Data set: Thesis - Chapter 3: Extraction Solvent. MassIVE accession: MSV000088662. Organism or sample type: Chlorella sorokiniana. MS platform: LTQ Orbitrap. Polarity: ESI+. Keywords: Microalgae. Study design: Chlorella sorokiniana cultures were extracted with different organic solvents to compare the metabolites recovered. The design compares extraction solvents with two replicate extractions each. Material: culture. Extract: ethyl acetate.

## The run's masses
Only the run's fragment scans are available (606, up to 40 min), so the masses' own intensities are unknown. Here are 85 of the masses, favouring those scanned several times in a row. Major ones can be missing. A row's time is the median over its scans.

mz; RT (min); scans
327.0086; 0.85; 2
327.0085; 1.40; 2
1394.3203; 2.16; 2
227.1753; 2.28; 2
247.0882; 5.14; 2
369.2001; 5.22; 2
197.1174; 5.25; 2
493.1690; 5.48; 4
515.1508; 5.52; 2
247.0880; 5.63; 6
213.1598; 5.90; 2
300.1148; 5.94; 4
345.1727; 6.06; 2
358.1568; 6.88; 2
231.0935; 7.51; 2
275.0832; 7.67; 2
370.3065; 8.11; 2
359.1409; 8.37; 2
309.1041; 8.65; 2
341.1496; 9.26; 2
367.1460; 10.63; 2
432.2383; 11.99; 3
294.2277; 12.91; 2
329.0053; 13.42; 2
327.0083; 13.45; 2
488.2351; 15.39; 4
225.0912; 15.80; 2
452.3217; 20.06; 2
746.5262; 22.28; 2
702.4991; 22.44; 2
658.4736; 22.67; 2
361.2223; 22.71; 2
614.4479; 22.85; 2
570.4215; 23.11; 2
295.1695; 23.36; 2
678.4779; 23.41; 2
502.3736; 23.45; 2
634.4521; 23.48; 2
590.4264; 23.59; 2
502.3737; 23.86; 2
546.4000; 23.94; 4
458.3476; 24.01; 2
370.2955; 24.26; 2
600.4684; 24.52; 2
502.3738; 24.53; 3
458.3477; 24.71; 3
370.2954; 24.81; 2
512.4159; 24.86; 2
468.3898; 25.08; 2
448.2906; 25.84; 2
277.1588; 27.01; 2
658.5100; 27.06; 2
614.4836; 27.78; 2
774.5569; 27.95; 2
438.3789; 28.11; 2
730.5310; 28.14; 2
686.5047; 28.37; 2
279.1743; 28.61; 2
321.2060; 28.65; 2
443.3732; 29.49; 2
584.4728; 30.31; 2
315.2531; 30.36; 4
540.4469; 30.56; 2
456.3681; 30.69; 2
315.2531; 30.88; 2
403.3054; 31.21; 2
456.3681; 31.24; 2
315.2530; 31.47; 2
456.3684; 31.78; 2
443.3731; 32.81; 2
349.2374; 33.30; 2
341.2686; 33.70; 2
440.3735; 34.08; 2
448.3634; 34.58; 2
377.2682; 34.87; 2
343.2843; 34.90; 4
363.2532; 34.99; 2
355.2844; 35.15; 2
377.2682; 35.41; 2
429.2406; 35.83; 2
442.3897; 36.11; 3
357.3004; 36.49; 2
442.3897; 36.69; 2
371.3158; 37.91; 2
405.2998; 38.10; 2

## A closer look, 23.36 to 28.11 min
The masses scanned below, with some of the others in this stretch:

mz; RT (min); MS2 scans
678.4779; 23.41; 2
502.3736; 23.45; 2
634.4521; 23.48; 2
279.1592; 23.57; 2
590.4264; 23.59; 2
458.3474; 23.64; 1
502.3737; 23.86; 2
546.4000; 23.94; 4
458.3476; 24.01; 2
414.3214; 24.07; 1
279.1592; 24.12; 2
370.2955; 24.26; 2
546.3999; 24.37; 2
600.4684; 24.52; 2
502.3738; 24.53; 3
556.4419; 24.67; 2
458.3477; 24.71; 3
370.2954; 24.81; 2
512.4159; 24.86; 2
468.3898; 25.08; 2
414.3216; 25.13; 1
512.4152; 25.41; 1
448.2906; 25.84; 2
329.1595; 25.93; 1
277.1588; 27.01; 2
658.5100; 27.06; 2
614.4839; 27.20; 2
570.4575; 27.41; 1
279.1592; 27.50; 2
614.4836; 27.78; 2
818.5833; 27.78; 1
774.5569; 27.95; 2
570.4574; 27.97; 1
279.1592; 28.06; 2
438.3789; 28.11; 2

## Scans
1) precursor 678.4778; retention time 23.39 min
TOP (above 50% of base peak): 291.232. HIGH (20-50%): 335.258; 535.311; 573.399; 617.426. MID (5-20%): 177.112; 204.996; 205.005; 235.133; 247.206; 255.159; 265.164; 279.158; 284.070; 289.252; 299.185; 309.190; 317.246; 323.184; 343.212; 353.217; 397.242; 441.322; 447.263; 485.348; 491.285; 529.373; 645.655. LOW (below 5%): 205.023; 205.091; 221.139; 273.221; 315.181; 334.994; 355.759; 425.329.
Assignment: Tentative composition C35H68NO11+. Class: Benzene and substituted derivatives.
Peak assignments:
177.112: C8H17O4+
221.139: C10H21O5+
235.133: C14H19O3+
247.206: C17H27O+
255.159: C14H23O4+
265.164: C12H25O6+
273.221: C19H29O+
291.232: C19H31O2+
299.185: C16H27O5+
315.181: C16H27O6+
335.258: C21H35O3+
343.212: C18H31O6+
353.217: C16H33O8+
397.242: C18H37O9+
441.322: C25H45O6+
485.348: C27H49O7+
491.285: C24H43O10+
529.373: C29H53O8+
535.311: C26H47O11+
573.399: C31H57O9+
617.426: C33H61O10+ loss of C2H7NO
Structure candidates for C35H64O11 [M+NH4]+, most likely first:
CCCCCCCCCc1ccc(OCCOCCOCCOCCOCCOCCOCCOCCOCCOCCO)cc1, p=0.17
CCCCCCC(C)(C)c1ccc(OCCOCCOCCOCCOCCOCCOCCOCCOCCOCCO)cc1, p=0.07
other, p=0.76

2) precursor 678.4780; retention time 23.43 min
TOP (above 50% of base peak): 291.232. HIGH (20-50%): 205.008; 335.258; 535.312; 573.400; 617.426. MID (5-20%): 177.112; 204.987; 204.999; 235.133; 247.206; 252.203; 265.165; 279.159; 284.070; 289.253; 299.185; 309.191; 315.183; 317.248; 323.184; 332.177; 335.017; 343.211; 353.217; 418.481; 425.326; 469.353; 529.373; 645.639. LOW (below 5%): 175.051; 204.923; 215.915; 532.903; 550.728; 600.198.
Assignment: Tentative composition C35H68NO11+. Class: Benzene and substituted derivatives.
Peak assignments:
177.112: C8H17O4+
235.133: C14H19O3+
247.206: C17H27O+
265.165: C12H25O6+
279.159: C16H23O4+
289.253: C20H33O+
291.232: C19H31O2+
299.185: C16H27O5+
309.191: C14H29O7+
317.248: C21H33O2+
323.184: C18H27O5+
335.258: C21H35O3+
343.211: C18H31O6+
353.217: C16H33O8+
425.326: C25H45O5+
469.353: C27H49O6+
529.373: C29H53O8+
535.312: C26H47O11+
573.400: C31H57O9+
617.426: C33H61O10+ loss of C2H7NO
Structure candidates for C35H64O11 [M+NH4]+, most likely first:
CCCCCCCCCc1ccc(OCCOCCOCCOCCOCCOCCOCCOCCOCCOCCO)cc1, p=0.17
CCCCCCC(C)(C)c1ccc(OCCOCCOCCOCCOCCOCCOCCOCCOCCOCCO)cc1, p=0.07
other, p=0.76

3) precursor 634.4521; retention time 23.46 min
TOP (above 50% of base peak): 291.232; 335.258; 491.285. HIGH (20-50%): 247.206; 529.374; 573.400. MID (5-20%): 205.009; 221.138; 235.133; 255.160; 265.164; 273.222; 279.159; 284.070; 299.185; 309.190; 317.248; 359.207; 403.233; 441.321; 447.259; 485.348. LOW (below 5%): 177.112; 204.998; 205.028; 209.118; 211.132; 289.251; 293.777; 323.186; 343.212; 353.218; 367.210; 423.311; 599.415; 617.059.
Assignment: Tentatively Nonoxynol-9, CCCCCCCCCc1ccc(OCCOCCOCCOCCOCCOCCOCCOCCOCCO)cc1 or a related isomer (C33H60O10, [M+NH4]+).
Peak assignments:
177.112: C8H17O4+
221.138: C10H21O5+
235.133: C14H19O3+
247.206: C17H27O+
255.160: C14H23O4+
265.164: C12H25O6+
273.222: C19H29O+
279.159: C16H23O4+
291.232: C19H31O2+
299.185: C16H27O5+
309.190: C14H29O7+
317.248: C21H33O2+
323.186: C18H27O5+
335.258: C21H35O3+
359.207: C18H31O7+
403.233: C20H35O8+
441.321: C25H45O6+
447.259: C22H39O9+
485.348: C27H49O7+
491.285: C24H43O10+
529.374: C29H53O8+
573.400: C31H57O9+ loss of C2H7NO

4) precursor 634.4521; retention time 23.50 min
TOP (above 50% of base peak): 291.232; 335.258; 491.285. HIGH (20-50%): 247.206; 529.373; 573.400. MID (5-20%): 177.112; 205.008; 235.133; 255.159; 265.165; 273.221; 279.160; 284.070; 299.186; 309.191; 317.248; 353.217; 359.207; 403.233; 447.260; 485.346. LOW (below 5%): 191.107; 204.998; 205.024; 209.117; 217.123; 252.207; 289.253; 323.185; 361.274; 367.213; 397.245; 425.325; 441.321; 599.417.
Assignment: Tentatively Nonoxynol-9, CCCCCCCCCc1ccc(OCCOCCOCCOCCOCCOCCOCCOCCOCCO)cc1 or a related isomer (C33H60O10, [M+NH4]+).
Peak assignments:
177.112: C8H17O4+
191.107: C12H15O2+
204.998: C6H5O8+
235.133: C14H19O3+
247.206: C17H27O+
255.159: C14H23O4+
265.165: C12H25O6+
273.221: C19H29O+
279.160: C16H23O4+
289.253: C20H33O+
291.232: C19H31O2+
299.186: C16H27O5+
309.191: C14H29O7+
317.248: C21H33O2+
335.258: C21H35O3+
353.217: C16H33O8+
359.207: C18H31O7+
403.233: C20H35O8+
425.325: C25H45O5+
441.321: C25H45O6+
447.260: C22H39O9+
485.346: C27H49O7+
491.285: C24H43O10+
529.373: C29H53O8+
573.400: C31H57O9+ loss of C2H7NO
599.417: C33H59O9+ loss of H2O + NH3

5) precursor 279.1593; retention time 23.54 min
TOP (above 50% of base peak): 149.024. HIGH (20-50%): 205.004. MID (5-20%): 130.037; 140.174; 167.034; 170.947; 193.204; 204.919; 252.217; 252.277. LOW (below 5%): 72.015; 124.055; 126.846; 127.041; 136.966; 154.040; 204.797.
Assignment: Tentative composition C16H23O4+. Class: Benzene and substituted derivatives. This scan alone may not settle the call.
Peak assignments:
167.034: C8H7O4+

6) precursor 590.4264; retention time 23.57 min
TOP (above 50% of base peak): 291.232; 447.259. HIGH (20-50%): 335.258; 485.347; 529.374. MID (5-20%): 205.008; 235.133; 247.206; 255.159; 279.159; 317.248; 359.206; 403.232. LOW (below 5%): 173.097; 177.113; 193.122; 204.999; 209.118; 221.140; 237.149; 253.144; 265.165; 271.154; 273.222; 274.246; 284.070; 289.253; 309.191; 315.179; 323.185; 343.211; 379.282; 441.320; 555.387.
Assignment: Candidate ion formulas, none certain: C31H60NO9+ 0.47.

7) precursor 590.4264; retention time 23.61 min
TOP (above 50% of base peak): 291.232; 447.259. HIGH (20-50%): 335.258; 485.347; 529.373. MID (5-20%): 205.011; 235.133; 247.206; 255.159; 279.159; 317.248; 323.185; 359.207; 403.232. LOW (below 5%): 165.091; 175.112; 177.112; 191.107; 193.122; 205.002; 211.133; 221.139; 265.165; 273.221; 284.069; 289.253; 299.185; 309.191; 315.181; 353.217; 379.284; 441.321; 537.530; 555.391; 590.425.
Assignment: Candidate ion formulas, none certain: C31H60NO9+ 0.46.

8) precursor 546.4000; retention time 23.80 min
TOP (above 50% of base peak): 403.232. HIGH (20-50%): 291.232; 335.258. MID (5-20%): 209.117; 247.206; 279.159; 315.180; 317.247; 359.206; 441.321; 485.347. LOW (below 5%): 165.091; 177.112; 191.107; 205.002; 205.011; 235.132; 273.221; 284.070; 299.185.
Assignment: Tentative composition C29H56NO8+.
Peak assignments:
209.117: C12H17O3+
247.206: C17H27O+
279.159: C16H23O4+
291.232: C19H31O2+
315.180: C16H27O6+
359.206: C18H31O7+
403.232: C20H35O8+
441.321: C25H45O6+
485.347: C27H49O7+ loss of C2H7NO
Structure candidates for C29H52O8 [M+NH4]+, most likely first:
CCCCCCCCCc1ccc(OCCOCCOCCOCCOCCOCCOCCO)cc1, p=0.38
other, p=0.62

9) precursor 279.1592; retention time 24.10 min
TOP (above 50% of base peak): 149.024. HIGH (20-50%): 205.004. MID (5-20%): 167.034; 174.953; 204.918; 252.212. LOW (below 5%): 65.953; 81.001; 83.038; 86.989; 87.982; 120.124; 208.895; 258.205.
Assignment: Candidate ion formulas, none certain: C16H23O4+ 0.18.

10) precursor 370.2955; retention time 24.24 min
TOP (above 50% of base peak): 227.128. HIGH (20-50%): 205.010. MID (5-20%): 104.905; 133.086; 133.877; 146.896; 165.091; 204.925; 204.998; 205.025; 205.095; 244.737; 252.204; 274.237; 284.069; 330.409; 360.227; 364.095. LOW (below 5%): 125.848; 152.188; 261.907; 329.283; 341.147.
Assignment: Low-mass fragments fit 165.091 C10H13O2+, 133.086 C6H13O3+.

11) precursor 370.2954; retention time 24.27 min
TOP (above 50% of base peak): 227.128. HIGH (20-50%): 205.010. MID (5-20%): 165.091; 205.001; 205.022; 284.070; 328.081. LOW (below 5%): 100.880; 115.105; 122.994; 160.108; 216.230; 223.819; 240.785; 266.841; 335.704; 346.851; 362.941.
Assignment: Candidate ion formulas, none certain: C21H40NO4+ 0.18.

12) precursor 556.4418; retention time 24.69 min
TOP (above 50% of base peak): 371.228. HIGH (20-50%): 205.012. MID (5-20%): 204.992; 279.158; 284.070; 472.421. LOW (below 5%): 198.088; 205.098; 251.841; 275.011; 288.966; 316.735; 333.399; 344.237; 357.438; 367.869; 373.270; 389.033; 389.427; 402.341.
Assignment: Tentative composition C28H62NO9+.
Peak assignments:
371.228: C16H35O9+
Structure candidates for C28H58O9 [M+NH4]+, most likely first:
Octaethylene glycol monododecyl ether, CCCCCCCCCCCCOCCOCCOCCOCCOCCOCCOCCOCCO, p=0.45
other, p=0.55

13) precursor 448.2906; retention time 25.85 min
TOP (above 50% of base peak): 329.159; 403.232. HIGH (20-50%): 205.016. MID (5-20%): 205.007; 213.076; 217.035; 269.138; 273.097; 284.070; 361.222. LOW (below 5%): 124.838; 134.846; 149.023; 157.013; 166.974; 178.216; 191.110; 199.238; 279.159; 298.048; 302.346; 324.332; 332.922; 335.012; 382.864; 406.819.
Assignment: Precursor loses C2H7N to 403.232. Candidate ion formulas, none certain: C22H42NO8+ 0.13.

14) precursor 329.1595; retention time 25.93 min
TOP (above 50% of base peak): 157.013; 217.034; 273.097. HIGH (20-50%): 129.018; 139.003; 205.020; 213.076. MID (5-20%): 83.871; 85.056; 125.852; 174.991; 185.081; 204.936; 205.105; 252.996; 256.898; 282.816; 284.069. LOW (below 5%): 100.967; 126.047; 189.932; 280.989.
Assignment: Precursor loses C4H8 to 273.097. Candidate ion formulas, none certain: C16H25O7+ 0.64. Top candidate: [M+H]+ of C16H24O7. Under C16H25O7+: peaks explained: 273.097 C12H17O7+, 217.034 C8H9O7+, 213.076 C10H13O5+, 185.081 C9H13O4+, 157.013 C6H5O5+, 129.018 C5H5O4+.

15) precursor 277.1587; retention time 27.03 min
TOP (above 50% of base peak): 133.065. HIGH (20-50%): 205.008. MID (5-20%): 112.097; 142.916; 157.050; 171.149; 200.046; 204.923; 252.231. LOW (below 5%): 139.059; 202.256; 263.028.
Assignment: Low-mass fragments fit 171.149 C9H19N2O+.

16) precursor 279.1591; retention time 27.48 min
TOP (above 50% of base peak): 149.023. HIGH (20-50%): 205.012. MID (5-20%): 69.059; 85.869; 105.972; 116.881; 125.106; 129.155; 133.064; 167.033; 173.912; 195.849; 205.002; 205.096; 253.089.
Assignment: Ion C16H23O4+, likely [M+H]+ of C16H22O4; structure open. Class: Benzene and substituted derivatives.
Peak assignments:
133.064: C9H9O+
167.033: C8H7O4+
Structure candidates for C16H22O4 [M+H]+, most likely first:
Dibutyl phthalate, CCCCOC(=O)c1ccccc1C(=O)OCCCC, p=0.06
Diisobutyl phthalate, CC(C)COC(=O)c1ccccc1C(=O)OCC(C)C, p=0.04
other, p=0.90

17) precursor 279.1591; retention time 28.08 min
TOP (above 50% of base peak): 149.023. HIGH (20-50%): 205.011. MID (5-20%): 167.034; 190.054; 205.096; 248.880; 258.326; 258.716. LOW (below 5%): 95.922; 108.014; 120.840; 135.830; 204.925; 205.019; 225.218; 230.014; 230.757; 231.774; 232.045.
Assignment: Ion C16H23O4+, likely [M+H]+ of C16H22O4; structure open. Class: Benzene and substituted derivatives.
Peak assignments:
167.034: C8H7O4+

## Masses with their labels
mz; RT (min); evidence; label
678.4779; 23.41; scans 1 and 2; tentatively C35H68NO11+, in a PEG-type series, so probably a contaminant
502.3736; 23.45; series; probably a PEG-type polymer or detergent, in a series 44.026 Da apart in neutral mass
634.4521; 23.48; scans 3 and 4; tentatively Nonoxynol-9 or an isomer, C33H60O10 [M+NH4]+, usually a lab contaminant
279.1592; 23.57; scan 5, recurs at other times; tentatively C16H23O4+ (perhaps background, or a peak's tail)
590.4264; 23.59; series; probably a PEG-type polymer or detergent, in a series 44.026 Da apart in neutral mass
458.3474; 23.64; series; probably a PEG-type polymer or detergent, in a series 44.026 Da apart in neutral mass
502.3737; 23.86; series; probably a PEG-type polymer or detergent, in a series 44.026 Da apart in neutral mass
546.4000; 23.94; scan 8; tentatively C29H56NO8+, in a PEG-type series, so probably a contaminant
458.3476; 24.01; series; probably a PEG-type polymer or detergent, in a series 44.026 Da apart in neutral mass
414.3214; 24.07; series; probably a PEG-type polymer or detergent, in a series 44.026 Da apart in neutral mass
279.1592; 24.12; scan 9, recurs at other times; unknown (perhaps background, or a peak's tail)
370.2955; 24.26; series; probably a PEG-type polymer or detergent, in a series 44.026 Da apart in neutral mass
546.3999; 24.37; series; probably a PEG-type polymer or detergent, in a series 44.026 Da apart in neutral mass
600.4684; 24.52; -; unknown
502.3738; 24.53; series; probably a PEG-type polymer or detergent, in a series 44.026 Da apart in neutral mass
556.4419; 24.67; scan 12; tentatively C28H62NO9+
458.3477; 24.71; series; probably a PEG-type polymer or detergent, in a series 44.026 Da apart in neutral mass
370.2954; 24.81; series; probably a PEG-type polymer or detergent, in a series 44.026 Da apart in neutral mass
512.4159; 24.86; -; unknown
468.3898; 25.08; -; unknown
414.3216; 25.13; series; probably a PEG-type polymer or detergent, in a series 44.026 Da apart in neutral mass
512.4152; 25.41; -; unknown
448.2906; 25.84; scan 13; unknown
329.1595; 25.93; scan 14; unknown
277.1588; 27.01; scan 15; unknown
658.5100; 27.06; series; probably a PEG-type polymer or detergent, in a series 44.026 Da apart in neutral mass
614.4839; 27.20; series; probably a PEG-type polymer or detergent, in a series 44.026 Da apart in neutral mass
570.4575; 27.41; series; probably a PEG-type polymer or detergent, in a series 44.026 Da apart in neutral mass
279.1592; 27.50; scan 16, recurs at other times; probably C16H22O4 [M+H]+ (perhaps background, or a peak's tail)
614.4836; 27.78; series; probably a PEG-type polymer or detergent, in a series 44.026 Da apart in neutral mass
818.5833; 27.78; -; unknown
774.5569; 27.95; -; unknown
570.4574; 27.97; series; probably a PEG-type polymer or detergent, in a series 44.026 Da apart in neutral mass
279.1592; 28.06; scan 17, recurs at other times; probably C16H22O4 [M+H]+ (perhaps background, or a peak's tail)
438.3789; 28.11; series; probably a PEG-type polymer or detergent, in a series 44.026 Da apart in neutral mass